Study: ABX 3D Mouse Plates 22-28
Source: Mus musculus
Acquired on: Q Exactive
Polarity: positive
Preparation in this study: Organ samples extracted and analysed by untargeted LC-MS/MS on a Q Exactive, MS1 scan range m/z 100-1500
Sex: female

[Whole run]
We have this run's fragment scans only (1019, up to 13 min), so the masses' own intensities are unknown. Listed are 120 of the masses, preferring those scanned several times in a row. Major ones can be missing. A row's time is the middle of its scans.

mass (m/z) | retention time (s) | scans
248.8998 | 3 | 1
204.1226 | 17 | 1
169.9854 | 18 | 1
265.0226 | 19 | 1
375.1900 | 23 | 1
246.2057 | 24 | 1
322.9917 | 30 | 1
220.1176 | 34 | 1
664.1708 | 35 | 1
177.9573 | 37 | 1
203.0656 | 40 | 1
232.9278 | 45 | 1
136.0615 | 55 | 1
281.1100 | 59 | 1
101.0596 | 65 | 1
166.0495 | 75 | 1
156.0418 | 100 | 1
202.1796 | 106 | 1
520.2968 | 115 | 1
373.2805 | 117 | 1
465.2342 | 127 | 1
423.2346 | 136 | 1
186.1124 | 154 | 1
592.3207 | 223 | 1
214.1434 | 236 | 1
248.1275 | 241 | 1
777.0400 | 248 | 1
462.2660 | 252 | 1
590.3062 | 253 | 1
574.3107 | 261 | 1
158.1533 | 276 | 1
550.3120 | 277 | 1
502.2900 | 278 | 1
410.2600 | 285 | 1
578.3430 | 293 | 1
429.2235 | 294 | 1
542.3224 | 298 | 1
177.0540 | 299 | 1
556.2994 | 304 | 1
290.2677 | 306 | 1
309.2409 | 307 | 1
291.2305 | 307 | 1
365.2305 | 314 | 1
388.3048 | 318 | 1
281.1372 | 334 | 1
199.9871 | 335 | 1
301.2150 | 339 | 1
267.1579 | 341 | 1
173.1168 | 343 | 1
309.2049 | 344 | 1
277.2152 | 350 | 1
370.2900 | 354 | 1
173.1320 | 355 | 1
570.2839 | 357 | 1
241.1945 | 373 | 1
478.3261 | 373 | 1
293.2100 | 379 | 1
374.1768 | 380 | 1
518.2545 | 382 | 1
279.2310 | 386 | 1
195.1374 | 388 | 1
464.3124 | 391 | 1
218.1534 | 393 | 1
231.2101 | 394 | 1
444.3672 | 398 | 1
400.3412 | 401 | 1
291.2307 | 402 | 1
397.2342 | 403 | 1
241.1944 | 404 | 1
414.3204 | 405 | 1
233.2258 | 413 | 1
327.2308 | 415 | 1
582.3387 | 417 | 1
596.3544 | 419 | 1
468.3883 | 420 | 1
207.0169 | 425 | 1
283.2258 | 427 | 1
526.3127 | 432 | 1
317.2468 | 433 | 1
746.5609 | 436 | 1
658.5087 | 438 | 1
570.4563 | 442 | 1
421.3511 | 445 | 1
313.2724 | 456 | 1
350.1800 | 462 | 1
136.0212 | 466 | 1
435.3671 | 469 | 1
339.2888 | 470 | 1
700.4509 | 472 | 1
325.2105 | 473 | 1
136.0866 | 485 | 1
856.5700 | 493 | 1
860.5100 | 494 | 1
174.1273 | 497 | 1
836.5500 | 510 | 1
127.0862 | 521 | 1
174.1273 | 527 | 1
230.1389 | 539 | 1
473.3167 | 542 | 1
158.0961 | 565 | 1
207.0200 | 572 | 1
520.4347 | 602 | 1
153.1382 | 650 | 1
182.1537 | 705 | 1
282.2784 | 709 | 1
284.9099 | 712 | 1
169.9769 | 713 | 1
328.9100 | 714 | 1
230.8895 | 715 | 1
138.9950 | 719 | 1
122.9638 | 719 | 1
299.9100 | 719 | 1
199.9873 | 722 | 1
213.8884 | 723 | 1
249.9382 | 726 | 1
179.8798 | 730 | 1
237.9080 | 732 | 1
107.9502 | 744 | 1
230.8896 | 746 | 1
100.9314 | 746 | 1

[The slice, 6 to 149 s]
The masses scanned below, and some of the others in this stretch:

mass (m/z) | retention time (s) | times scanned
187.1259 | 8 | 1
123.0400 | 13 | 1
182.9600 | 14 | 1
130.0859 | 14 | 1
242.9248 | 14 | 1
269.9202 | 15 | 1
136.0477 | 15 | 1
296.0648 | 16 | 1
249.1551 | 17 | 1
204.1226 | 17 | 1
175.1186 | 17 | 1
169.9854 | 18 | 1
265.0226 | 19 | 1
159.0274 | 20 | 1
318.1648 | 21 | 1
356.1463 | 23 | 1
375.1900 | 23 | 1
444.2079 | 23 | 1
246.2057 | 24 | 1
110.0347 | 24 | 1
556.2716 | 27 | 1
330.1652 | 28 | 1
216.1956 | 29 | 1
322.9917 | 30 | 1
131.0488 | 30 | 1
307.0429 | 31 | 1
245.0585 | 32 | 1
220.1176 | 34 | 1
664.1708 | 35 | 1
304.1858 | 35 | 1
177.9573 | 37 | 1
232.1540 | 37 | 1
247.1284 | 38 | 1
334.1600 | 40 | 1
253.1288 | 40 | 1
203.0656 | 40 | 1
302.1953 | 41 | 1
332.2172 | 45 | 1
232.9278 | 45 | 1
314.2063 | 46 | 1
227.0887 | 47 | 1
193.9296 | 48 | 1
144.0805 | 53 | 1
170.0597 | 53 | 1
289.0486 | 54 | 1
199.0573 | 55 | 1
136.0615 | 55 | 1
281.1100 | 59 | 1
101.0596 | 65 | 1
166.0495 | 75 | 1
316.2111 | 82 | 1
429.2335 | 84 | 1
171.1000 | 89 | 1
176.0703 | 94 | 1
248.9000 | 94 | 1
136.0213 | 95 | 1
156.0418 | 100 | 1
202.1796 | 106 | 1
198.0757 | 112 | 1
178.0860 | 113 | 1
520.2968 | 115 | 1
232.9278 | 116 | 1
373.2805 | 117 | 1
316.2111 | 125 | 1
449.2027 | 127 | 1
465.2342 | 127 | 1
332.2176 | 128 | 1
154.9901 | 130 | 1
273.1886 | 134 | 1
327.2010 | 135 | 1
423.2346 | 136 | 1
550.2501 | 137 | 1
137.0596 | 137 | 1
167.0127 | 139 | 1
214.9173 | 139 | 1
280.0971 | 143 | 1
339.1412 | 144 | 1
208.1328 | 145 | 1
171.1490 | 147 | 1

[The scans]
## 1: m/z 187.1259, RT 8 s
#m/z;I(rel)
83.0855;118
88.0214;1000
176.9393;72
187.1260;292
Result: C9H19N2S+; most likely C9H18N2S as [M+H]+. No structure assigned.
Peak assignments: 83.0855 C6H11+ | 88.0214 C3H6NS+ loss of C6H13N | 187.1260 precursor
Candidates for C9H18N2S [M+H]+, with the chance of each: 3-cyclohexyl-1,1-dimethylthiourea, CN(C)C(=S)NC1CCCCC1: 0.04 | N,4-diethyl-4-methyl-1,3-thiazinan-2-imine, CCN=C1NC(C)(CC)CCS1: 0.03 | CSCC(N)=NC1CCCCC1 (in silico): 0.03 | not listed: 0.90

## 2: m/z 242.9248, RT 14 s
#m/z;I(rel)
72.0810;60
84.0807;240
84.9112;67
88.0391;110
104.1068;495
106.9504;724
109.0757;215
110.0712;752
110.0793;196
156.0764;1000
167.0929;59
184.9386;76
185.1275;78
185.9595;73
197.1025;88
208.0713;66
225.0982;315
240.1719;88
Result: Likely inorganic or metal-containing ion. A better scan would help confirm this.

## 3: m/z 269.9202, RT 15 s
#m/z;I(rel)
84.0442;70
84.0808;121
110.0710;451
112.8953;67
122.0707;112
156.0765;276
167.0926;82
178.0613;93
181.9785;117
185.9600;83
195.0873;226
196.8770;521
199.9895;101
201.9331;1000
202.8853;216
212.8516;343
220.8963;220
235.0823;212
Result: Likely inorganic or metal-containing ion. A better scan would help confirm this.

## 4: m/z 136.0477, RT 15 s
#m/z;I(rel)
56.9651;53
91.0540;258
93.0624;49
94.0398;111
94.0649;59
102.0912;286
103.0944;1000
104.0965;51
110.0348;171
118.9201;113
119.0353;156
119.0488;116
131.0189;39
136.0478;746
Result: Low-mass fragments fit 94.0398 C4H4N3+.

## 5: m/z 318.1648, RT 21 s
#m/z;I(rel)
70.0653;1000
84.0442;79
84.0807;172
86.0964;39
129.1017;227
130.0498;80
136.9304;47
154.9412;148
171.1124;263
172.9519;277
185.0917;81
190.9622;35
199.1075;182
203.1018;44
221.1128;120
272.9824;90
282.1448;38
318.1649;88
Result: Tentatively Pro-Thr-Thr, CC(O)C(NC(=O)C(NC(=O)C1CCCN1)C(C)O)C(=O)O or a related isomer (C13H23N3O6, [M+H]+).
Peak assignments: 70.0653 C4H8N+ | 84.0442 C4H6NO+ | 84.0807 C5H10N+ | 129.1017 C6H13N2O+ | 130.0498 C5H8NO3+ | 171.1124 C8H15N2O2+ | 185.0917 C8H13N2O3+ | 199.1075 C9H15N2O3+ | 203.1018 C8H15N2O4+ | 221.1128 C8H17N2O5+ loss of C5H7NO | 318.1649 precursor

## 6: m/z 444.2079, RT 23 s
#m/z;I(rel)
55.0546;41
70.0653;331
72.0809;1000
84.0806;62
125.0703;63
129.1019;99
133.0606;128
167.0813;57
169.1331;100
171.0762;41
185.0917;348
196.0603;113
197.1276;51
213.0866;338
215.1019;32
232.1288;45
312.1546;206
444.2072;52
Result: C18H30N5O8+; most likely C18H29N5O8 as [M+H]+. No structure assigned. Class: Polypeptides.
Peak assignments: 55.0546 C4H7+ | 70.0653 C4H8N+ | 72.0809 C4H10N+ | 84.0806 C5H10N+ | 125.0703 C6H9N2O+ | 129.1019 C6H13N2O+ | 133.0606 C4H9N2O3+ | 167.0813 C8H11N2O2+ | 169.1331 C9H17N2O+ | 171.0762 C7H11N2O3+ | 185.0917 C8H13N2O3+ | 196.0603 C9H10NO4+ | 197.1276 C10H17N2O2+ | 213.0866 C9H13N2O4+ | 232.1288 C9H18N3O4+ | 312.1546 C14H22N3O5+ | 444.2072 precursor
Candidates for C18H29N5O8 [M+H]+, with the chance of each: CC(C)C(NC(=O)C1CCCN1C(=O)C(N)CC(=O)O)C(=O)NC(CC(N)=O)C(=O)O (in silico): 0.18 | not listed: 0.82

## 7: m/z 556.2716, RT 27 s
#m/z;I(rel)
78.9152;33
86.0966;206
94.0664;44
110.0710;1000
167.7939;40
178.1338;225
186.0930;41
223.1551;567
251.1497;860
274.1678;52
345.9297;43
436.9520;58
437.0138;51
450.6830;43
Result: C23H38N7O9+; most likely C23H37N7O9 as [M+H]+. No structure assigned.
Peak assignments: 86.0966 C5H12N+ | 110.0710 C5H8N3+ | 178.1338 C10H16N3+ | 223.1551 C11H19N4O+ | 251.1497 C12H19N4O2+

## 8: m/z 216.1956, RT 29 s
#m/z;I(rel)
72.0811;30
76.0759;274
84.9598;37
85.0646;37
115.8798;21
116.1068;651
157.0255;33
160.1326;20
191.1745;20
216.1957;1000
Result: C12H26NO2+; most likely C12H25NO2 as [M+H]+. No structure assigned.
Peak assignments: 72.0811 C4H10N+ | 76.0759 C3H10NO+ | 85.0646 C5H9O+ | 116.1068 C6H14NO+ | 216.1957 precursor

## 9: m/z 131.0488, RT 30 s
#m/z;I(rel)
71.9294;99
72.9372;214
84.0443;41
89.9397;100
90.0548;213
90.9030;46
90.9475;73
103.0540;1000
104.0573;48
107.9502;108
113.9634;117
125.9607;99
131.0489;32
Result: Ion formula C9H7O+; adduct and structure open.
Peak assignments: 103.0540 C8H7+ loss of CO | 131.0489 precursor
Candidates for C9H8O2 [M+H-H2O]+, with the chance of each: Cinnamic acid, O=C(O)C=Cc1ccccc1: 0.14 | not listed: 0.86

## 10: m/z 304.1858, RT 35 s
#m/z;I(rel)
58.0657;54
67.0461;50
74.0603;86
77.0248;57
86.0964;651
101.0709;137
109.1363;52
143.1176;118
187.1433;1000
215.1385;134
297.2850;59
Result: C13H26N3O5+; most likely C13H25N3O5 as [M+H]+. No structure assigned.
Peak assignments: 58.0657 C3H8N+ | 74.0603 C3H8NO+ | 86.0964 C5H12N+ | 101.0709 C4H9N2O+ | 143.1176 C7H15N2O+ | 187.1433 C9H19N2O2+ | 215.1385 C10H19N2O3+ loss of C3H7NO2
Candidates for C13H25N3O5 [M+H]+, with the chance of each: Thr-Leu-Ala, CC(C)CC(NC(=O)C(N)C(C)O)C(=O)NC(C)C(=O)O: 0.29 | Thr-Ile-Ala, CCC(C)C(NC(=O)C(N)C(C)O)C(=O)NC(C)C(=O)O: 0.12 | not listed: 0.59

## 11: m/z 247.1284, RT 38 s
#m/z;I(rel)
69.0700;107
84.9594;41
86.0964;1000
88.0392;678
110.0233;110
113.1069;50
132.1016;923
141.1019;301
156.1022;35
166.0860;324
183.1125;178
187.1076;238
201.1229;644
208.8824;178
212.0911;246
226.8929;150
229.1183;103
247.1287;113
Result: Formula C10H18N2O5, ion [M+H]+. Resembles aspartylleucine (CC(C)CC(NC(=O)C(N)CC(=O)O)C(=O)O) but not peak for peak; possibly an isomer.
Peak assignments: 69.0700 C5H9+ | 86.0964 C5H12N+ | 88.0392 C3H6NO2+ | 110.0233 C5H4NO2+ | 113.1069 C6H13N2+ | 132.1016 C6H14NO2+ | 141.1019 C7H13N2O+ | 156.1022 C8H14NO2+ loss of C2H5NO3 | 166.0860 C9H12NO2+ | 183.1125 C9H15N2O2+ loss of CH2O2 + H2O | 187.1076 C8H15N2O3+ loss of C2H4O2 | 201.1229 C9H17N2O3+ loss of CH2O2 | 212.0911 C10H14NO4+ loss of H2O + NH3 | 229.1183 C10H17N2O4+ loss of H2O | 247.1287 precursor

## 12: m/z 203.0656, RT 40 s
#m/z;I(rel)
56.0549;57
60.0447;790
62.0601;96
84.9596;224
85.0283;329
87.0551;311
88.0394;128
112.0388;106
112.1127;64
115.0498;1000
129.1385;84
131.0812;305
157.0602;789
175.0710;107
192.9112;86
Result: Ion formula C7H11N2O5+; adduct and structure open.
Peak assignments: 60.0447 C2H6NO+ | 62.0601 C2H8NO+ | 85.0283 C4H5O2+ | 87.0551 C3H7N2O+ | 88.0394 C3H6NO2+ | 112.0388 C5H6NO2+ loss of C2H5NO3 | 115.0498 C4H7N2O2+ loss of C3H4O3 | 131.0812 C5H11N2O2+ loss of C2O3 | 157.0602 C6H9N2O3+ loss of CH2O2 | 175.0710 C6H11N2O4+ loss of CO

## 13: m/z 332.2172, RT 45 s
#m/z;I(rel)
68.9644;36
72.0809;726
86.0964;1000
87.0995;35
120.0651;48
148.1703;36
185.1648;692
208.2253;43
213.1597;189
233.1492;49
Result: C15H30N3O5+; most likely C15H29N3O5 as [M+H]+. No structure assigned.
Peak assignments: 72.0809 C4H10N+ | 86.0964 C5H12N+ | 120.0651 C4H10NO3+ | 185.1648 C10H21N2O+ | 213.1597 C11H21N2O2+ | 233.1492 C10H21N2O4+ loss of C5H9NO
Candidates for C15H29N3O5 [M+H]+, with the chance of each: Leu-Val-Thr, CC(C)CC(N)C(=O)NC(C(=O)NC(C(=O)O)C(C)O)C(C)C: 0.09 | Ile-Val-Thr, CCC(C)C(N)C(=O)NC(C(=O)NC(C(=O)O)C(C)O)C(C)C: 0.03 | not listed: 0.88

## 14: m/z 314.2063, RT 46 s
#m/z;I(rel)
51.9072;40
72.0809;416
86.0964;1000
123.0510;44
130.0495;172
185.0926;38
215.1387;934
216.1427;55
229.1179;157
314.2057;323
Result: Ion formula C15H28N3O4+; adduct and structure open. This ion alone may not settle the call.
Peak assignments: 72.0809 C4H10N+ | 86.0964 C5H12N+ | 130.0495 C5H8NO3+ | 215.1387 C10H19N2O3+ loss of C5H9NO | 229.1179 C10H17N2O4+ loss of C5H11N | 314.2057 precursor

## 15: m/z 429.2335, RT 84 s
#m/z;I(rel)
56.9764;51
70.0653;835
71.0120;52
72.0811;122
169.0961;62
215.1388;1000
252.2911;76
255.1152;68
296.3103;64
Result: C19H33N4O7+; most likely C19H32N4O7 as [M+H]+. No structure assigned.
Peak assignments: 70.0653 C4H8N+ | 71.0120 C3H3O2+ | 72.0811 C4H10N+ | 169.0961 C8H13N2O2+ | 215.1388 C10H19N2O3+
Candidates for C19H32N4O7 [M+H]+, with the chance of each: CC(C)C(N)C(=O)NC(CC(=O)O)C(=O)N1CCCC1C(=O)NC(C(=O)O)C(C)C (in silico): 0.22 | not listed: 0.78

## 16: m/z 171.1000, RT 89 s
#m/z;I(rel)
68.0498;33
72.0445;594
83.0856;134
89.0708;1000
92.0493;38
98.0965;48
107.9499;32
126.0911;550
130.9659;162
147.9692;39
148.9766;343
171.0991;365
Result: Low-mass fragments fit 126.0911 C7H12NO+, 83.0856 C6H11+.

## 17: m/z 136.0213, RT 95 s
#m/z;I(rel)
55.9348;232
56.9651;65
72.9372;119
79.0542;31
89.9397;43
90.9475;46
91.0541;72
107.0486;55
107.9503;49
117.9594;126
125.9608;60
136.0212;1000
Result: Likely inorganic or metal-containing ion.

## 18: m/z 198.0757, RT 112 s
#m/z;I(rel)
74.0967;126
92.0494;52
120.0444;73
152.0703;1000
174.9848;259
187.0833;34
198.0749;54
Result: C9H12NO4+; most likely C9H11NO4 as [M+H]+. No structure assigned.
Peak assignments: 92.0494 C6H6N+ | 120.0444 C7H6NO+ loss of C2H6O3 | 152.0703 C8H10NO2+ loss of CH2O2 | 198.0749 precursor

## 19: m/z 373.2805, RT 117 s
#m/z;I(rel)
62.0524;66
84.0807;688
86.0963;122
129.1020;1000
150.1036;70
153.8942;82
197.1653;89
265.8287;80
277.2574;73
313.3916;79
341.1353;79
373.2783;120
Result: Tentatively Leu-Lys-Leu, CC(C)CC(N)C(=O)NC(CCCCN)C(=O)NC(CC(C)C)C(=O)O or a related isomer (C18H36N4O4, [M+H]+).
Peak assignments: 84.0807 C5H10N+ | 86.0963 C5H12N+ | 129.1020 C6H13N2O+ | 197.1653 C11H21N2O+ | 373.2783 precursor

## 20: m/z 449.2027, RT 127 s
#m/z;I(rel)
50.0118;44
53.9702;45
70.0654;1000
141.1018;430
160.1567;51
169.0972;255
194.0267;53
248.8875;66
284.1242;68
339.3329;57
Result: C21H29N4O7+; most likely C21H28N4O7 as [M+H]+. No structure assigned. Class: Polypeptides.
Peak assignments: 70.0654 C4H8N+ | 141.1018 C7H13N2O+ | 169.0972 C8H13N2O2+ | 284.1242 C12H18N3O5+
Candidates for C21H28N4O7 [M+H]+, with the chance of each: CC(NC(=O)C1CCCN1)C(=O)NC(CC(=O)O)C(=O)NC(Cc1ccccc1)C(=O)O (in silico): 0.15 | CC(N)C(=O)N1CCCC1C(=O)NC(CC(=O)O)C(=O)NC(Cc1ccccc1)C(=O)O (in silico): 0.09 | not listed: 0.76

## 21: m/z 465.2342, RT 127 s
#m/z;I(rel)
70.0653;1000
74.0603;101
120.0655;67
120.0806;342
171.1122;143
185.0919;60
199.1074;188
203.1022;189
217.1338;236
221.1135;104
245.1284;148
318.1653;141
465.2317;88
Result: C22H33N4O7+; most likely C22H32N4O7 as [M+H]+. No structure assigned.
Peak assignments: 70.0653 C4H8N+ | 74.0603 C3H8NO+ | 120.0655 C4H10NO3+ | 120.0806 C8H10N+ | 171.1122 C8H15N2O2+ | 185.0919 C8H13N2O3+ | 199.1074 C9H15N2O3+ | 203.1022 C8H15N2O4+ | 217.1338 C13H17N2O+ | 221.1135 C8H17N2O5+ | 245.1284 C14H17N2O2+ | 318.1653 C13H24N3O6+ | 465.2317 precursor
Candidates for C22H32N4O7 [M+H]+, with the chance of each: CC(O)C(NC(=O)C(NC(=O)C1CCCN1C(=O)C(N)Cc1ccccc1)C(C)O)C(=O)O (in silico): 0.21 | not listed: 0.79

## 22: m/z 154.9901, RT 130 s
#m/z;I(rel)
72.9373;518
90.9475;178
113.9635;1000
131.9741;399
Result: Likely inorganic or metal-containing ion.

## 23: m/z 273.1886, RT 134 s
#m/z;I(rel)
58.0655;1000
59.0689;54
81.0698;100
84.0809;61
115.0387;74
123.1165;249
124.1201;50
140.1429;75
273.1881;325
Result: C14H26NO4+; most likely C14H25NO4 as [M+H]+. No structure assigned. The selected precursor is its M+1 isotope peak.

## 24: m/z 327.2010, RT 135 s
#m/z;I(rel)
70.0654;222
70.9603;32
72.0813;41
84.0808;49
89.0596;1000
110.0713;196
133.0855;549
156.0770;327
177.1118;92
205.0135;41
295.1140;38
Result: Low-mass fragments fit 133.0855 C6H13O3+, 110.0713 C5H8N3+, 89.0596 C4H9O2+, 70.0654 C4H8N+. Candidate ion formulas, none certain: C15H27N4O4+, score 0.20.

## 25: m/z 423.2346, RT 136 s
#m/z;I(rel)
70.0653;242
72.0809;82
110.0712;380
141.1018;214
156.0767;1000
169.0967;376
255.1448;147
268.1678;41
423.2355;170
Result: C19H31N6O5+; most likely C19H30N6O5 as [M+H]+. No structure assigned.
Peak assignments: 70.0653 C4H8N+ | 72.0809 C4H10N+ | 110.0712 C5H8N3+ | 141.1018 C7H13N2O+ | 156.0767 C6H10N3O2+ | 169.0967 C8H13N2O2+ | 255.1448 C11H19N4O3+ | 423.2355 precursor
Candidates for C19H30N6O5 [M+H]+, with the chance of each: CC(NC(=O)C1CCCN1)C(=O)NC(C(=O)NC(Cc1cnc[nH]1)C(=O)O)C(C)C (in silico): 0.13 | CC(N)C(=O)N1CCCC1C(=O)NC(C(=O)NC(Cc1cnc[nH]1)C(=O)O)C(C)C (in silico): 0.08 | not listed: 0.79

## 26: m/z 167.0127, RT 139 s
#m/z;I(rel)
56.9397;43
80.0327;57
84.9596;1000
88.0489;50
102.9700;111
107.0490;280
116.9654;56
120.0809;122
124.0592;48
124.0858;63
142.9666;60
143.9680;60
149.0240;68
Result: Likely calcium adduct ion: CaC5H7N2O2+.

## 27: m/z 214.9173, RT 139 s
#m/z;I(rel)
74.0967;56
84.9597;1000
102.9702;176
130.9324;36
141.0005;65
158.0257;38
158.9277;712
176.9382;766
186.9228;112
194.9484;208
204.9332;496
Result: Likely inorganic or metal-containing ion.

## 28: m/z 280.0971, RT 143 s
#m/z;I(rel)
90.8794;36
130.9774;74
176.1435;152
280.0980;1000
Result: C12H19NNaO3S+; most likely C12H19NO3S as [M+Na]+. No structure assigned.
Peak assignments: 130.9774 C2H4NaO3S+ | 176.1435 C12H18N+ | 280.0980 precursor

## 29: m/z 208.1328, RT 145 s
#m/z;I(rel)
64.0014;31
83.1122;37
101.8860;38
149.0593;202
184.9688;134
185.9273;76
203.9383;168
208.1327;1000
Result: Ion formula probably C12H18NO2+.

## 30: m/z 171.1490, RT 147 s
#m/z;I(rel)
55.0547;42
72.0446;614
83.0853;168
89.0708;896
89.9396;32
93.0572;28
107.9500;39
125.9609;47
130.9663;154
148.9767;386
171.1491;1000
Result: C9H19N2O+; most likely C9H18N2O as [M+H]+. No structure assigned.
Peak assignments: 55.0547 C4H7+ | 72.0446 C3H6NO+ loss of C6H13N | 83.0853 C6H11+ loss of C3H8N2O | 89.0708 C3H9N2O+ loss of C6H10 | 171.1491 precursor
Candidates for C9H18N2O [M+H]+, with the chance of each: 3-Cyclohexyl-1,1-dimethylurea, CN(C)C(=O)NC1CCCCC1: 0.49 | not listed: 0.51

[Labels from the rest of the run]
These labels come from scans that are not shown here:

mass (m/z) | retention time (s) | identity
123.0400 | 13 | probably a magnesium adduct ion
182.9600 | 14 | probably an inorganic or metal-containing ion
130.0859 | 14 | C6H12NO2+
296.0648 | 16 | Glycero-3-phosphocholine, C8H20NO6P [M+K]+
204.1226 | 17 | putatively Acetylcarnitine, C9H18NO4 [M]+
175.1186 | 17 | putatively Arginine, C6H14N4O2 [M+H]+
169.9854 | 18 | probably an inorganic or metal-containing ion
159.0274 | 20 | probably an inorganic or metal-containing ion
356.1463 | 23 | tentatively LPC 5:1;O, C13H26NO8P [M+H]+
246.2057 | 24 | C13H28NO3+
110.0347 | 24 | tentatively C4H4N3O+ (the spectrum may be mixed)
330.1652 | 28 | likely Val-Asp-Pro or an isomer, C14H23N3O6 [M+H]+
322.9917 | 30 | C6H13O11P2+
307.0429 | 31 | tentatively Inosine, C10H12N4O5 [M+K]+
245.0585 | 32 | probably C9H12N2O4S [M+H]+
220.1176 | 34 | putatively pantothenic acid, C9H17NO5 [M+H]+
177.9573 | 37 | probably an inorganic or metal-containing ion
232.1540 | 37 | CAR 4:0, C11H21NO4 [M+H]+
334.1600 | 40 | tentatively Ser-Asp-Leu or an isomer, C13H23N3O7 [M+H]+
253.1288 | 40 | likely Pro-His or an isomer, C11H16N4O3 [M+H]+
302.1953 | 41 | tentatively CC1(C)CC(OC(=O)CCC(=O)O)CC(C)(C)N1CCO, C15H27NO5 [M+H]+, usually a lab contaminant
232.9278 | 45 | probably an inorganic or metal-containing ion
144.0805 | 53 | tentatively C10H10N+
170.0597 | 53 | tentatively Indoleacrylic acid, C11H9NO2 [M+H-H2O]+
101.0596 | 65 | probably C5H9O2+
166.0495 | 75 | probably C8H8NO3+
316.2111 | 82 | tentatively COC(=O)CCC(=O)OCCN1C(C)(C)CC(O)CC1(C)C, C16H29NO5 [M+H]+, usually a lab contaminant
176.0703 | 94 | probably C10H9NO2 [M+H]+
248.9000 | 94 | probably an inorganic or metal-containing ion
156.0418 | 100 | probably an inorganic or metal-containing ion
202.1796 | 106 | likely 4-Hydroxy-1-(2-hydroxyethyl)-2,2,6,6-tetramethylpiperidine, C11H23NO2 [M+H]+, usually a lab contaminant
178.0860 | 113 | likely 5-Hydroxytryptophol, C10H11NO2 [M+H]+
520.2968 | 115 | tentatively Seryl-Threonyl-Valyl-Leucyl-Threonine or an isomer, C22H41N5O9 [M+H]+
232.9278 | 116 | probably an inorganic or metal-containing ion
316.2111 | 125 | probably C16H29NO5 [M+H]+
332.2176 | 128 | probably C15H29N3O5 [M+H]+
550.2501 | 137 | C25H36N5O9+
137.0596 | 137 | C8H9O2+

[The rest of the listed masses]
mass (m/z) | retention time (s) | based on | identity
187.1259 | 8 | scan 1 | probably C9H18N2S [M+H]+
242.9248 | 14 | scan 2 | probably an inorganic or metal-containing ion
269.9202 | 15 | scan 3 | probably an inorganic or metal-containing ion
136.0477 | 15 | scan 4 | unlabelled
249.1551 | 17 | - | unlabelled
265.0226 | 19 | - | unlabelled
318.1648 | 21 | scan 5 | tentatively Pro-Thr-Thr or an isomer, C13H23N3O6 [M+H]+
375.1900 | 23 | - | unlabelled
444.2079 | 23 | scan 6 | probably C18H29N5O8 [M+H]+
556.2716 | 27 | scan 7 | probably C23H37N7O9 [M+H]+
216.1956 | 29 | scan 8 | probably C12H25NO2 [M+H]+
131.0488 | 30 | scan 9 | C9H7O+
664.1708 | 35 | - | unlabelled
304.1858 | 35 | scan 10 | probably C13H25N3O5 [M+H]+
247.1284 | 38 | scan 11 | tentatively aspartylleucine or an isomer, C10H18N2O5 [M+H]+
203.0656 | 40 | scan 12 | C7H11N2O5+
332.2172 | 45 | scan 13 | probably C15H29N3O5 [M+H]+
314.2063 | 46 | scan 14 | probably C15H28N3O4+
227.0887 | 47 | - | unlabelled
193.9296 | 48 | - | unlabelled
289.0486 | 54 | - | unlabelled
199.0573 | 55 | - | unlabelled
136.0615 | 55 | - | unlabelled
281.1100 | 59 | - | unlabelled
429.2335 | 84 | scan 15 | probably C19H32N4O7 [M+H]+
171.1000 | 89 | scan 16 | unlabelled
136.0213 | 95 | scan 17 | probably an inorganic or metal-containing ion
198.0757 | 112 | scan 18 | probably C9H11NO4 [M+H]+
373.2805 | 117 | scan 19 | tentatively Leu-Lys-Leu or an isomer, C18H36N4O4 [M+H]+
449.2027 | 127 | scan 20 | probably C21H28N4O7 [M+H]+
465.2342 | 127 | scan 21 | probably C22H32N4O7 [M+H]+
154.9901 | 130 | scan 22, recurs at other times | probably an inorganic or metal-containing ion (perhaps background, or a peak's tail)
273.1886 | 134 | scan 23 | perhaps an isotope peak of C14H26NO4+
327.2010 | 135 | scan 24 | unlabelled
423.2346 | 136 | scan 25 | probably C19H30N6O5 [M+H]+
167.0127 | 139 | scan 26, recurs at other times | probably a calcium adduct ion (perhaps background, or a peak's tail)
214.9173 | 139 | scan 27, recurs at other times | probably an inorganic or metal-containing ion (perhaps background, or a peak's tail)
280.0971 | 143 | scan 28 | probably C12H19NO3S [M+Na]+
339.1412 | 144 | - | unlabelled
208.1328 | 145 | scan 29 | tentatively C12H18NO2+
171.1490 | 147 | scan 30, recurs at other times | probably C9H18N2O [M+H]+ (perhaps background, or a peak's tail)